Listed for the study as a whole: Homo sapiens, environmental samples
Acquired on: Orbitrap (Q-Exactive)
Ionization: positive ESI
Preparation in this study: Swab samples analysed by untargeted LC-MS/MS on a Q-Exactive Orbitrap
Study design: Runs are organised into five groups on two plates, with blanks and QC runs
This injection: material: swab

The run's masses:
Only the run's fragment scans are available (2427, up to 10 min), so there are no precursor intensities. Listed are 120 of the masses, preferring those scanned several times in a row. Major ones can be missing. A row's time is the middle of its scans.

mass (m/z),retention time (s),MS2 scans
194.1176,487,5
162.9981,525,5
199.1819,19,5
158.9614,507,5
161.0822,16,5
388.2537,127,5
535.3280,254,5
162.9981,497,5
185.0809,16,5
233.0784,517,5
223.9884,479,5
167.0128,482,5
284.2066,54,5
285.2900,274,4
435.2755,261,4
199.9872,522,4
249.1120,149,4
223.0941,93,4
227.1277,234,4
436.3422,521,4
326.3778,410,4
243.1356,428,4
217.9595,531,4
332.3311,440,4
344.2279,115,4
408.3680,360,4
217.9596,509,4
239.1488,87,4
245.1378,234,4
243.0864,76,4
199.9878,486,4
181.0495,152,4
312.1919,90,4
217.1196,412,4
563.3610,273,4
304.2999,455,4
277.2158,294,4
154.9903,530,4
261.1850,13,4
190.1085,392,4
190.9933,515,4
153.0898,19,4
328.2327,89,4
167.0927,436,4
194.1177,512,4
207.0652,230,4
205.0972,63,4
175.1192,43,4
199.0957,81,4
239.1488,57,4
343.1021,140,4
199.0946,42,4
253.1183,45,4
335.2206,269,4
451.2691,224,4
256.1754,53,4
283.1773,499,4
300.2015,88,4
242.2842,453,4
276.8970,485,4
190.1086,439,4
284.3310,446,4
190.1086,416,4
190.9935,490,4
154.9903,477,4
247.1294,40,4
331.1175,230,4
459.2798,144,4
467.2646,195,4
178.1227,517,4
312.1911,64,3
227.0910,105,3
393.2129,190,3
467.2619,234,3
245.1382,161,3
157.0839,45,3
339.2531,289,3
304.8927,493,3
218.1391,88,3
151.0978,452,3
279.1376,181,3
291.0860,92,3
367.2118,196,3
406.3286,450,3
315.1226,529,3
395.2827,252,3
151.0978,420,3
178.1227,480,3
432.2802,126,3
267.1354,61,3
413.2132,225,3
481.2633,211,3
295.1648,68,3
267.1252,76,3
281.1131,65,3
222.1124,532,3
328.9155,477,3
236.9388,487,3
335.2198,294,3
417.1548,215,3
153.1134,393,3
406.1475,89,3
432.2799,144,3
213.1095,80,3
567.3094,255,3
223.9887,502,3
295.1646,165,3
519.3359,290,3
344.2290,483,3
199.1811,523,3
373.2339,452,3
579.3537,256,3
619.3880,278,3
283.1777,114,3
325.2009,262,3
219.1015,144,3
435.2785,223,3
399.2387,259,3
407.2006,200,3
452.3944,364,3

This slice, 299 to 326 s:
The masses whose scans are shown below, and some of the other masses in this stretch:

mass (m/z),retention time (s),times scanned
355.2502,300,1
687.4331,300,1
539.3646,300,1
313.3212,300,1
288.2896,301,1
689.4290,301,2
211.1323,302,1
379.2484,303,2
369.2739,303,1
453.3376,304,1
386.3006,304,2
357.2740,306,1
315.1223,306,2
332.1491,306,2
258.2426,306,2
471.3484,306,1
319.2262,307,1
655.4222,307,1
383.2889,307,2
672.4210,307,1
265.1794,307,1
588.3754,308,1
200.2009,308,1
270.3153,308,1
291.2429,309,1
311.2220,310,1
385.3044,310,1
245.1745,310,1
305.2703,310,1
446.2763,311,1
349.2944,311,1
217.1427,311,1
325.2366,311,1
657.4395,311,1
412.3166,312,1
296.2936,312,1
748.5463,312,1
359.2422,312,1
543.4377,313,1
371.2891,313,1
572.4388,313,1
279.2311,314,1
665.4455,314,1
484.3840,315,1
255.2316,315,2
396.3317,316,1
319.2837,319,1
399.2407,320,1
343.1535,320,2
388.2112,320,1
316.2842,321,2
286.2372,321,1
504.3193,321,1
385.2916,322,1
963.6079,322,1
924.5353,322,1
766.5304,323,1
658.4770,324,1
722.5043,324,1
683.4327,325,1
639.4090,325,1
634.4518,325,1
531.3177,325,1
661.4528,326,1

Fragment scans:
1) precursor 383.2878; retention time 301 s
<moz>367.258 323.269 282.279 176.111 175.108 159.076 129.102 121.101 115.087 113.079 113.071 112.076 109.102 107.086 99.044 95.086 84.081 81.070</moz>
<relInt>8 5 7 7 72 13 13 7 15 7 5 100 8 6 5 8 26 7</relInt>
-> C21H39N2O4+; most likely C21H38N2O4 as [M+H]+. No structure assigned.
Peaks: m/z 81.070 C6H9+; m/z 84.081 C5H10N+; m/z 95.086 C7H11+; m/z 99.044 C5H7O2+; m/z 107.086 C8H11+; m/z 109.102 C8H13+; m/z 112.076 C6H10NO+; m/z 113.071 C5H9N2O+; m/z 115.087 C5H11N2O+; m/z 121.101 C9H13+; m/z 129.102 C6H13N2O+; m/z 159.076 C6H11N2O3+; m/z 175.108 C7H15N2O3+; m/z 282.279 C18H36NO+; m/z 323.269 C19H35N2O2+; m/z 367.258 C20H35N2O4+

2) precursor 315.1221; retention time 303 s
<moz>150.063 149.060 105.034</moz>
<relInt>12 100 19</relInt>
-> Likely Diethylene glycol dibenzoate, O=C(OCCOCCOC(=O)c1ccccc1)c1ccccc1 or a close isomer (C18H18O5, [M+H]+).
Ranked candidates for C18H18O5 [M+H]+: Diethylene glycol dibenzoate, O=C(OCCOCCOC(=O)c1ccccc1)c1ccccc1 0.42; not listed 0.58
Peaks: m/z 105.034 C7H5O+; m/z 149.060 C9H9O2+

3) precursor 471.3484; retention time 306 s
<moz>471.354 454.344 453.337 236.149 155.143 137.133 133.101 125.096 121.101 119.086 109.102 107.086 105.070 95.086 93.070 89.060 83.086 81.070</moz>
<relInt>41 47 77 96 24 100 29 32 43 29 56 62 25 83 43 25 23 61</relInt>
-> C30H47O4+; most likely C30H46O4 as [M+H]+. No structure assigned.
Peaks: m/z 81.070 C6H9+; m/z 83.086 C6H11+; m/z 93.070 C7H9+; m/z 95.086 C7H11+; m/z 105.070 C8H9+; m/z 107.086 C8H11+; m/z 109.102 C8H13+; m/z 119.086 C9H11+; m/z 121.101 C9H13+; m/z 125.096 C8H13O+; m/z 133.101 C10H13+; m/z 137.133 C10H17+; m/z 155.143 C10H19O+; m/z 453.337 C30H45O3+; m/z 454.344 C30H46O3+•

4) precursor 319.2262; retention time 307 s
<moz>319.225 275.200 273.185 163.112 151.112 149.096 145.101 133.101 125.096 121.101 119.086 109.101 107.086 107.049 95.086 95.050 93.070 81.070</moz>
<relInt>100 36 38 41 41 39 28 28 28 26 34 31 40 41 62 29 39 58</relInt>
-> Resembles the [M+H-H2O]+ spectrum of FA 18:3;O2 (m/z 293.2111); the precursor differs by +C2H2. That gives C20H31O3+. Most simply C2H2 more (two carbons and a double bond), position undetermined. The scaffold is a hypothesis.
Peaks: m/z 81.070 C6H9+; m/z 93.070 C7H9+; m/z 95.050 C6H7O+; m/z 95.086 C7H11+; m/z 107.049 C7H7O+; m/z 107.086 C8H11+; m/z 109.101 C8H13+; m/z 119.086 C9H11+; m/z 121.101 C9H13+; m/z 125.096 C8H13O+; m/z 133.101 C10H13+; m/z 145.101 C11H13+; m/z 149.096 C10H13O+; m/z 151.112 C10H15O+; m/z 163.112 C11H15O+; m/z 275.200 C18H27O2+; m/z 319.225 C20H31O3+ precursor

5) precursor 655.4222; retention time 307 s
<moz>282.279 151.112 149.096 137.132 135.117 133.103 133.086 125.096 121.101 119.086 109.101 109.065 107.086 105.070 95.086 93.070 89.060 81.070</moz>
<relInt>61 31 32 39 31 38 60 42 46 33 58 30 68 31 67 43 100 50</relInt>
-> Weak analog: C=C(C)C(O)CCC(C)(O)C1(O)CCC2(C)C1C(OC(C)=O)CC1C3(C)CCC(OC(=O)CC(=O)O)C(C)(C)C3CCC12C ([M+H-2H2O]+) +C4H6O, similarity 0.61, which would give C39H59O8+. By mass alone: 137.132 C10H17+, 135.117 C10H15+, 121.101 C9H13+, 119.086 C9H11+, 109.101 C8H13+, 107.086 C8H11+, 105.070 C8H9+, 95.086 C7H11+, 93.070 C7H9+, 89.060 C4H9O2+, 81.070 C6H9+.

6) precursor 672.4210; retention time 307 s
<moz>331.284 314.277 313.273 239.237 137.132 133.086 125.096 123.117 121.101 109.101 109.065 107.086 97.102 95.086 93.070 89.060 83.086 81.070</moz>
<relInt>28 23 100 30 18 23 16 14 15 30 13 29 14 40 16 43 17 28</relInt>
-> C31H62NO14+; most likely C31H58O14 as [M+NH4]+. No structure assigned.
Peaks: m/z 81.070 C6H9+; m/z 83.086 C6H11+; m/z 89.060 C4H9O2+; m/z 93.070 C7H9+; m/z 95.086 C7H11+; m/z 97.102 C7H13+; m/z 107.086 C8H11+; m/z 109.065 C7H9O+; m/z 109.101 C8H13+; m/z 121.101 C9H13+; m/z 123.117 C9H15+; m/z 125.096 C8H13O+; m/z 133.086 C6H13O3+; m/z 137.132 C10H17+; m/z 239.237 C16H31O+; m/z 313.273 C19H37O3+; m/z 331.284 C19H39O4+

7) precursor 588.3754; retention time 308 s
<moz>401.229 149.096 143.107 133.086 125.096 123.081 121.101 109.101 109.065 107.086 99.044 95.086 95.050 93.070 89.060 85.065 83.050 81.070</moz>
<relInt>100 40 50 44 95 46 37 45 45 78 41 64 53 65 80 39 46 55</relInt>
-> By mass alone: 121.101 C9H13+, 109.101 C8H13+, 109.065 C7H9O+, 107.086 C8H11+, 99.044 C5H7O2+, 95.086 C7H11+, 95.050 C6H7O+, 93.070 C7H9+, 89.060 C4H9O2+, 85.065 C5H9O+, 83.050 C5H7O+, 81.070 C6H9+.

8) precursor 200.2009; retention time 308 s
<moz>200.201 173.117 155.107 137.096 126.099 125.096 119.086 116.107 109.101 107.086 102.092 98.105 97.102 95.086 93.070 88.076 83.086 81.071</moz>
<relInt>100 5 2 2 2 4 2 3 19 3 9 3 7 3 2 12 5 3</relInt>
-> [M+H]+ of C12H25NO; a weak lead is Dodecanamide, CCCCCCCCCCCC(N)=O or something close to it.
Peaks: m/z 81.071 C6H9+; m/z 83.086 C6H11+; m/z 88.076 C4H10NO+; m/z 93.070 C7H9+; m/z 95.086 C7H11+; m/z 97.102 C7H13+; m/z 102.092 C5H12NO+; m/z 107.086 C8H11+; m/z 109.101 C8H13+; m/z 116.107 C6H14NO+; m/z 200.201 C12H26NO+ precursor

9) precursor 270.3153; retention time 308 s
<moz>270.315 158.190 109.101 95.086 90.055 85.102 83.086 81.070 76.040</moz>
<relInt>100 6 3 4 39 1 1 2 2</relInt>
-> The ion is C18H40N+.

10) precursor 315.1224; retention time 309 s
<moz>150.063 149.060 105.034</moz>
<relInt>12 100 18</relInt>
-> Likely Diethylene glycol dibenzoate, O=C(OCCOCCOC(=O)c1ccccc1)c1ccccc1 or a close isomer (C18H18O5, [M+H]+).
Ranked candidates for C18H18O5 [M+H]+: Diethylene glycol dibenzoate, O=C(OCCOCCOC(=O)c1ccccc1)c1ccccc1 0.42; not listed 0.58
Peaks: m/z 105.034 C7H5O+; m/z 149.060 C9H9O2+

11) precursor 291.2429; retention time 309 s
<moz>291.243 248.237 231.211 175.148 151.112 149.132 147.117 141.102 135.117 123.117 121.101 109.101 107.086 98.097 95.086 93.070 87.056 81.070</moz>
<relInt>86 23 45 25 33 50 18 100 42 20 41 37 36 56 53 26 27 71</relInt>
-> Best ion formula, uncertain: C18H31N2O+.
Peaks: m/z 81.070 C6H9+; m/z 87.056 C3H7N2O+; m/z 93.070 C7H9+; m/z 95.086 C7H11+; m/z 98.097 C6H12N+; m/z 107.086 C8H11+; m/z 109.101 C8H13+; m/z 121.101 C9H13+; m/z 123.117 C9H15+; m/z 135.117 C10H15+; m/z 141.102 C7H13N2O+; m/z 147.117 C11H15+; m/z 149.132 C11H17+; m/z 151.112 C10H15O+; m/z 175.148 C13H19+; m/z 231.211 C17H27+; m/z 248.237 C17H30N+; m/z 291.243 C18H31N2O+ precursor

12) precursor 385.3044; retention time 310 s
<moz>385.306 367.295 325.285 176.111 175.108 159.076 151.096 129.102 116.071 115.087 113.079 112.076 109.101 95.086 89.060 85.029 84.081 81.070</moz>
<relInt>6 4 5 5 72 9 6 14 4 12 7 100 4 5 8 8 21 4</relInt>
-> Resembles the [M+H]+ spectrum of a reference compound (CCCCCCCCCCCCCCCC(=O)NCCCC(NC(C)=O)C(=O)O, m/z 413.3374); the precursor differs by -C2H4. Formula C21H40N2O4, [M+H]+. Treat the relationship as a lead only.
Peaks: m/z 81.070 C6H9+; m/z 95.086 C7H11+; m/z 109.101 C8H13+; m/z 112.076 C6H10NO+; m/z 115.087 C5H11N2O+; m/z 116.071 C5H10NO2+; m/z 129.102 C6H13N2O+; m/z 175.108 C7H15N2O3+; m/z 325.285 C19H37N2O2+; m/z 367.295 C21H39N2O3+; m/z 385.306 C21H41N2O4+ precursor

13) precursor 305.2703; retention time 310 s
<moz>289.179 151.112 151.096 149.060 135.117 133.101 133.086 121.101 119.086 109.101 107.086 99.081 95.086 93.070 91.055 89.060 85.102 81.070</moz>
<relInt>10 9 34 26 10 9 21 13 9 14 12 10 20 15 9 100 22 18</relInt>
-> C17H37O4+; most likely C17H36O4 as [M+H]+. No structure assigned. This scan alone may not settle the call.
Ranked candidates for C17H36O4 [M+H]+: 2-[2-(2-undecoxyethoxy)ethoxy]ethanol, CCCCCCCCCCCOCCOCCOCCO 0.38; not listed 0.62
Peaks: m/z 81.070 C6H9+; m/z 85.102 C6H13+; m/z 91.055 C7H7+; m/z 93.070 C7H9+; m/z 95.086 C7H11+; m/z 99.081 C6H11O+; m/z 107.086 C8H11+; m/z 109.101 C8H13+; m/z 119.086 C9H11+; m/z 121.101 C9H13+; m/z 133.101 C10H13+; m/z 135.117 C10H15+; m/z 151.096 C6H15O4+; m/z 151.112 C10H15O+

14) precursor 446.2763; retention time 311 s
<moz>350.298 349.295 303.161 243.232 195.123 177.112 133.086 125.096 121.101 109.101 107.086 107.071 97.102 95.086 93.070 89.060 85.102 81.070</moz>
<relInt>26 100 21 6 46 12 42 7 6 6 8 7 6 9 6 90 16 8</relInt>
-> Best ion formula, uncertain: C19H44NO8S+. This scan alone may not settle the call.
Ranked candidates for C19H40O8S [M+NH4]+: CCCCCCCCCCCOCCOCCOCCOCCOS(=O)(=O)O 0.37; not listed 0.63
Peaks: m/z 81.070 C6H9+; m/z 85.102 C6H13+; m/z 89.060 C4H9O2+; m/z 93.070 C7H9+; m/z 95.086 C7H11+; m/z 97.102 C7H13+; m/z 107.071 C4H11O3+; m/z 107.086 C8H11+; m/z 109.101 C8H13+; m/z 121.101 C9H13+; m/z 125.096 C8H13O+; m/z 133.086 C6H13O3+; m/z 177.112 C8H17O4+; m/z 195.123 C8H19O5+; m/z 243.232 C15H31O2+; m/z 349.295 C19H41O5+

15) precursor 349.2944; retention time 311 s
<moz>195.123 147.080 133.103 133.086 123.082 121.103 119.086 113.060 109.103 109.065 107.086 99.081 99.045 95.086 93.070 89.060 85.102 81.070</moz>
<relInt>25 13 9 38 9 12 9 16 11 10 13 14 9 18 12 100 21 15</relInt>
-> [M+H]+ of C19H40O5; a weak lead is 2-[2-[2-(2-undecoxyethoxy)ethoxy]ethoxy]ethanol, CCCCCCCCCCCOCCOCCOCCOCCO or something close to it.
Peaks: m/z 81.070 C6H9+; m/z 85.102 C6H13+; m/z 93.070 C7H9+; m/z 95.086 C7H11+; m/z 99.045 C5H7O2+; m/z 99.081 C6H11O+; m/z 107.086 C8H11+; m/z 109.065 C7H9O+; m/z 113.060 C6H9O2+; m/z 119.086 C9H11+; m/z 195.123 C8H19O5+

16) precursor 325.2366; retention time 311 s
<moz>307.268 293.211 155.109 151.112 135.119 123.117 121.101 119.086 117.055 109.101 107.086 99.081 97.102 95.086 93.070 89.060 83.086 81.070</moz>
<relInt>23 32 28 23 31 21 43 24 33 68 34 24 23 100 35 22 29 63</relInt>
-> Level 3: related to FA 18:3 methyl ester, with +O2 (+31.9898 Da). So [M+H]+ of C19H32O4. Treat the relationship as a lead only.
Peaks: m/z 81.070 C6H9+; m/z 83.086 C6H11+; m/z 93.070 C7H9+; m/z 95.086 C7H11+; m/z 97.102 C7H13+; m/z 107.086 C8H11+; m/z 109.101 C8H13+; m/z 117.055 C5H9O3+; m/z 119.086 C9H11+; m/z 121.101 C9H13+; m/z 123.117 C9H15+; m/z 151.112 C10H15O+; m/z 293.211 C18H29O3+

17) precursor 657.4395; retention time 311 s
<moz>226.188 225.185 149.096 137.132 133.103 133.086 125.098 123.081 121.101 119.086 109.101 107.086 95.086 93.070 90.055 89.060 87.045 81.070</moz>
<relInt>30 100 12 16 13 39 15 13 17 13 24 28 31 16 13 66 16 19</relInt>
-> Tentatively CCCCCCCCCC(=O)OCCOCCOCCOCCOCCOCCOCCOCCOCCOCCOCCO (C32H64O13, [M+H]+). This scan alone may not settle the call.
Ranked candidates for C32H64O13 [M+H]+: CCCCCCCCCC(=O)OCCOCCOCCOCCOCCOCCOCCOCCOCCOCCOCCO 0.59; not listed 0.41
Peaks: m/z 81.070 C6H9+; m/z 87.045 C4H7O2+; m/z 89.060 C4H9O2+; m/z 93.070 C7H9+; m/z 95.086 C7H11+; m/z 107.086 C8H11+; m/z 109.101 C8H13+; m/z 119.086 C9H11+; m/z 121.101 C9H13+; m/z 123.081 C8H11O+; m/z 133.086 C6H13O3+; m/z 137.132 C10H17+; m/z 149.096 C10H13O+; m/z 225.185 C14H25O2+

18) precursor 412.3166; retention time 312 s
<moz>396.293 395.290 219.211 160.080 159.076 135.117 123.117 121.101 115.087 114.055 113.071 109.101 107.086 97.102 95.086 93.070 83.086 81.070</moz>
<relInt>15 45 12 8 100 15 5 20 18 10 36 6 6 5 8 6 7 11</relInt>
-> FA 16:1 amide of citrulline, C22H41N3O4, [M+H]+ (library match). Double-bond position and branching are not determined.
Peaks: m/z 81.070 C6H9+; m/z 83.086 C6H11+; m/z 93.070 C7H9+; m/z 95.086 C7H11+; m/z 97.102 C7H13+; m/z 107.086 C8H11+; m/z 109.101 C8H13+; m/z 113.071 C5H9N2O+; m/z 114.055 C5H8NO2+; m/z 115.087 C5H11N2O+; m/z 121.101 C9H13+; m/z 123.117 C9H15+; m/z 135.117 C10H15+; m/z 159.076 C6H11N2O3+; m/z 219.211 C16H27+; m/z 395.290 C22H39N2O4+

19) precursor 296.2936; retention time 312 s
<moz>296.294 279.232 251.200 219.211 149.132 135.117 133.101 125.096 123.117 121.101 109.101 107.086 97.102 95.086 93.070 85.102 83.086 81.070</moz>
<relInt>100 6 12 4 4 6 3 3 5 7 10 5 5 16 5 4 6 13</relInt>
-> Best ion formula, uncertain: C19H38NO+. This scan alone may not settle the call.
Peaks: m/z 81.070 C6H9+; m/z 83.086 C6H11+; m/z 85.102 C6H13+; m/z 93.070 C7H9+; m/z 95.086 C7H11+; m/z 97.102 C7H13+; m/z 107.086 C8H11+; m/z 109.101 C8H13+; m/z 121.101 C9H13+; m/z 123.117 C9H15+; m/z 125.096 C8H13O+; m/z 133.101 C10H13+; m/z 135.117 C10H15+; m/z 149.132 C11H17+; m/z 219.211 C16H27+; m/z 296.294 C19H38NO+ precursor

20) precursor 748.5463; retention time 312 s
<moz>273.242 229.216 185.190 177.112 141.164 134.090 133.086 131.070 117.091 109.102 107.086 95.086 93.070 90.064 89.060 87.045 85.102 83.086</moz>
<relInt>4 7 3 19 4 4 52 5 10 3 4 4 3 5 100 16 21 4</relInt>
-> Ranked ion formulas (unconfirmed): C40H79NO9P+ 0.70. The first would be C40H78NO9P as [M+H]+. If C40H79NO9P+: fragment formulas: 229.216 C14H29O2+, 131.070 C6H11O3+, 117.091 C6H13O2+, 107.086 C8H11+, 95.086 C7H11+, 87.045 C4H7O2+, 85.102 C6H13+.

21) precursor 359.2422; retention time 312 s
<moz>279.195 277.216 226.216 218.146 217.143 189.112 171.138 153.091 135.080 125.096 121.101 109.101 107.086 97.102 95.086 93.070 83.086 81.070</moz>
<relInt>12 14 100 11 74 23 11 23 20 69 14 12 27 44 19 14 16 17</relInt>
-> C19H35O6+; most likely C19H34O6 as [M+H]+. No structure assigned.
Peaks: m/z 81.070 C6H9+; m/z 83.086 C6H11+; m/z 93.070 C7H9+; m/z 95.086 C7H11+; m/z 97.102 C7H13+; m/z 107.086 C8H11+; m/z 109.101 C8H13+; m/z 121.101 C9H13+; m/z 125.096 C8H13O+; m/z 135.080 C9H11O+; m/z 153.091 C9H13O2+; m/z 171.138 C10H19O2+; m/z 189.112 C9H17O4+; m/z 217.143 C11H21O4+; m/z 277.216 C18H29O2+; m/z 279.195 C17H27O3+

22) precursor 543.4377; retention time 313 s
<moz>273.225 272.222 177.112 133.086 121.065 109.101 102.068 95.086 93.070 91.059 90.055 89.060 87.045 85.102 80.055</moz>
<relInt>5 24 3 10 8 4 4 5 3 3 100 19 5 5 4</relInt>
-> The ion is C30H59N2O6+. This scan alone may not settle the call.
Peaks: m/z 85.102 C6H13+; m/z 87.045 C4H7O2+; m/z 90.055 C3H8NO2+; m/z 95.086 C7H11+; m/z 121.065 C8H9O+; m/z 272.222 C15H30NO3+

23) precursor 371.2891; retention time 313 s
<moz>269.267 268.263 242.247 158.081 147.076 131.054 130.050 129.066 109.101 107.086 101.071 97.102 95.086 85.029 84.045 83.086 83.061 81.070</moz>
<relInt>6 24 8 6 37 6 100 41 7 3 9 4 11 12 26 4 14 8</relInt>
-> C20H39N2O4+; most likely C20H38N2O4 as [M+H]+. No structure assigned.
Ranked candidates for C20H38N2O4 [M+H]+: 5-amino-5-oxo-2-(pentadecanoylamino)pentanoic acid, CCCCCCCCCCCCCCC(=O)NC(CCC(N)=O)C(=O)O (in silico) 0.09; not listed 0.91
Peaks: m/z 81.070 C6H9+; m/z 83.061 C4H7N2+; m/z 84.045 C4H6NO+; m/z 85.029 C4H5O2+; m/z 95.086 C7H11+; m/z 97.102 C7H13+; m/z 101.071 C4H9N2O+; m/z 109.101 C8H13+; m/z 129.066 C5H9N2O2+; m/z 130.050 C5H8NO3+; m/z 147.076 C5H11N2O3+; m/z 158.081 C7H12NO3+; m/z 242.247 C15H32NO+; m/z 268.263 C17H34NO+

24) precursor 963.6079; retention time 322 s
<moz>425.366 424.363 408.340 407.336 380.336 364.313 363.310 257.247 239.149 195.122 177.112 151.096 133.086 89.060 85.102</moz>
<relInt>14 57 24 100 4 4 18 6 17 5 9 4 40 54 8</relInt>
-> By mass alone: 89.060 C4H9O2+, 85.102 C6H13+.

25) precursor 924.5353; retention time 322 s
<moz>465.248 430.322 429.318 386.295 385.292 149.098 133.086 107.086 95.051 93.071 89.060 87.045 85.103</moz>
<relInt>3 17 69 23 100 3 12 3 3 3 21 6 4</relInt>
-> By mass alone: 89.060 C4H9O2+, 87.045 C4H7O2+.

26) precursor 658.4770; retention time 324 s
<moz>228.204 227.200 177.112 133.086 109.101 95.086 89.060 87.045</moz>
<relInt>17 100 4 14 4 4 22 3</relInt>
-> [M+NH4]+ of C32H64O12; a weak lead is CCCCCCCCCCCC(=O)OCCOCCOCCOCCOCCOCCOCCOCCOCCOCCO or something close to it.
Peaks: m/z 89.060 C4H9O2+; m/z 95.086 C7H11+; m/z 133.086 C6H13O3+; m/z 177.112 C8H17O4+; m/z 227.200 C14H27O2+

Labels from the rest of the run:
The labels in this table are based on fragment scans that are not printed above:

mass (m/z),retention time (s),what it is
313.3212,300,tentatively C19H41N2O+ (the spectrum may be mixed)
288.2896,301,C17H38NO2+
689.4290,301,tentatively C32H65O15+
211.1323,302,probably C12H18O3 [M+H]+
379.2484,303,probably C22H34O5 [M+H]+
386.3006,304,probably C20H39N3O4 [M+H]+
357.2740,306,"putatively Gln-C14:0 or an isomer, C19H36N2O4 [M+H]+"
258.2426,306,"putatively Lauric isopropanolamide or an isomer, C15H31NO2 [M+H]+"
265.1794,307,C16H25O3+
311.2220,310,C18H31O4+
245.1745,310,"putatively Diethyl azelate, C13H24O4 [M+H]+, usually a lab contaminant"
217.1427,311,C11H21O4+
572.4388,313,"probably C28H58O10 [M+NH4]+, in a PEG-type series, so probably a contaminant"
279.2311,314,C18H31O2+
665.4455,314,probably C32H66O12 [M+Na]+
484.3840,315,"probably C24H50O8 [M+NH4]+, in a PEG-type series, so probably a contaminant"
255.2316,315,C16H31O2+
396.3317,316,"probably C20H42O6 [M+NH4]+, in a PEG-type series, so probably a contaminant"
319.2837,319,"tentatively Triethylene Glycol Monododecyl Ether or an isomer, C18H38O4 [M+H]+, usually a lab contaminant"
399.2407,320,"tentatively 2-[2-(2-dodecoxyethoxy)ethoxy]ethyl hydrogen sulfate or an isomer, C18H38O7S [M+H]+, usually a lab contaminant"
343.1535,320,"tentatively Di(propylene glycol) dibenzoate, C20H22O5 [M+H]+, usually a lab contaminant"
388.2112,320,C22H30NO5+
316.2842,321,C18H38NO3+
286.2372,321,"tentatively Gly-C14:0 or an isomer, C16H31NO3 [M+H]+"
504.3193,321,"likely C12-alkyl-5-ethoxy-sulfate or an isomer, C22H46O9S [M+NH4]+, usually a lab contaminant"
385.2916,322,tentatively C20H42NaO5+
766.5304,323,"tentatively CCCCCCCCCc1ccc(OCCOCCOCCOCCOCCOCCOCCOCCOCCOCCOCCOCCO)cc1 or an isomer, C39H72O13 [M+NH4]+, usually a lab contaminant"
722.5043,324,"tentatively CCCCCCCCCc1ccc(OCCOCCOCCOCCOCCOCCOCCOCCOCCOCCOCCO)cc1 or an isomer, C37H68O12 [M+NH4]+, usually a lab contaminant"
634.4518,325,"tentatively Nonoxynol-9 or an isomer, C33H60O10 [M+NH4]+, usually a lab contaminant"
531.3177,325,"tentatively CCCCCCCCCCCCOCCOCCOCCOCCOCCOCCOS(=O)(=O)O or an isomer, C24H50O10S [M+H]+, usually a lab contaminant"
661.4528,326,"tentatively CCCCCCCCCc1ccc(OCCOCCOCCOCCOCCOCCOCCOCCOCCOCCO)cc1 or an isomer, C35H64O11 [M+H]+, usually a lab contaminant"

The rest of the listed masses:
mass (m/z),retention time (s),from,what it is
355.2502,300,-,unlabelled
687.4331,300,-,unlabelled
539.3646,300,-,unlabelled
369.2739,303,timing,probably [M+H-NH3]+ of the molecule that gives 386.3006 (C20H39N3O4)
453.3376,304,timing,probably [M+H-H2O]+ of the molecule that gives 471.3484 (C30H46O4)
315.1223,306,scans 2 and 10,"likely Diethylene glycol dibenzoate or an isomer, C18H18O5 [M+H]+, usually a lab contaminant"
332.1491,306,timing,"probably [M+NH4]+ of the molecule that gives 315.1223 (likely Diethylene glycol dibenzoate or an isomer), usually a lab contaminant"
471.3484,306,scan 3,probably C30H46O4 [M+H]+
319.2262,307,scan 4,C20H31O3+
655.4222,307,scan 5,unlabelled
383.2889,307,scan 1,probably C21H38N2O4 [M+H]+
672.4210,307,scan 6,probably C31H58O14 [M+NH4]+
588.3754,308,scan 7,unlabelled
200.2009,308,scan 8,"tentatively Dodecanamide or an isomer, C12H25NO [M+H]+, usually a lab contaminant"
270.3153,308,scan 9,probably C18H40N+
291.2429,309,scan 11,tentatively C18H31N2O+
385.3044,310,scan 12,probably C21H40N2O4 [M+H]+
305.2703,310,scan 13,probably C17H36O4 [M+H]+
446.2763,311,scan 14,tentatively C19H44NO8S+
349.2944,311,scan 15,"tentatively 2-[2-[2-(2-undecoxyethoxy)ethoxy]ethoxy]ethanol or an isomer, C19H40O5 [M+H]+, usually a lab contaminant"
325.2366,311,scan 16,probably C19H32O4 [M+H]+
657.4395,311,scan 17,"tentatively CCCCCCCCCC(=O)OCCOCCOCCOCCOCCOCCOCCOCCOCCOCCOCCO, C32H64O13 [M+H]+, usually a lab contaminant"
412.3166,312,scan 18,"putatively FA 16:1 amide of citrulline, C22H41N3O4 [M+H]+"
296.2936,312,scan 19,tentatively C19H38NO+
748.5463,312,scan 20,unlabelled
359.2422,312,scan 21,probably C19H34O6 [M+H]+
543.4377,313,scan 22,probably C30H59N2O6+
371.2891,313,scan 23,probably C20H38N2O4 [M+H]+
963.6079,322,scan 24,unlabelled
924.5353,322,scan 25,unlabelled
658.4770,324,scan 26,"tentatively CCCCCCCCCCCC(=O)OCCOCCOCCOCCOCCOCCOCCOCCOCCOCCO or an isomer, C32H64O12 [M+NH4]+, usually a lab contaminant"
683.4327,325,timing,"probably [M+Na]+ of the molecule that gives 661.4528 (C35H64O11), usually a lab contaminant"
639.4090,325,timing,"probably [M+Na]+ of the molecule that gives 634.4518 (tentatively Nonoxynol-9 or an isomer), usually a lab contaminant"

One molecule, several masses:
- At 304 s, 2 masses probably come from one molecule, C20H39N3O4: 386.3006 [M+H]+ and 369.2739 [M+H-NH3]+.
- At 306 s, 2 masses probably come from one molecule, likely Diethylene glycol dibenzoate or an isomer (C18H18O5), usually a lab contaminant: 315.1223 [M+H]+ and 332.1491 [M+NH4]+.
- At 306 s, 2 masses probably come from one molecule, C30H46O4: 471.3484 [M+H]+ and 453.3376 [M+H-H2O]+.
- At 325 s, 2 masses probably come from one molecule, tentatively Nonoxynol-9 or an isomer (C33H60O10), usually a lab contaminant: 634.4518 [M+NH4]+ and 639.4090 [M+Na]+.
- At 326 s, 2 masses probably come from one molecule, tentatively CCCCCCCCCc1ccc(OCCOCCOCCOCCOCCOCCOCCOCCOCCOCCO)cc1 or an isomer (C35H64O11), usually a lab contaminant: 661.4528 [M+H]+ and 683.4327 [M+Na]+.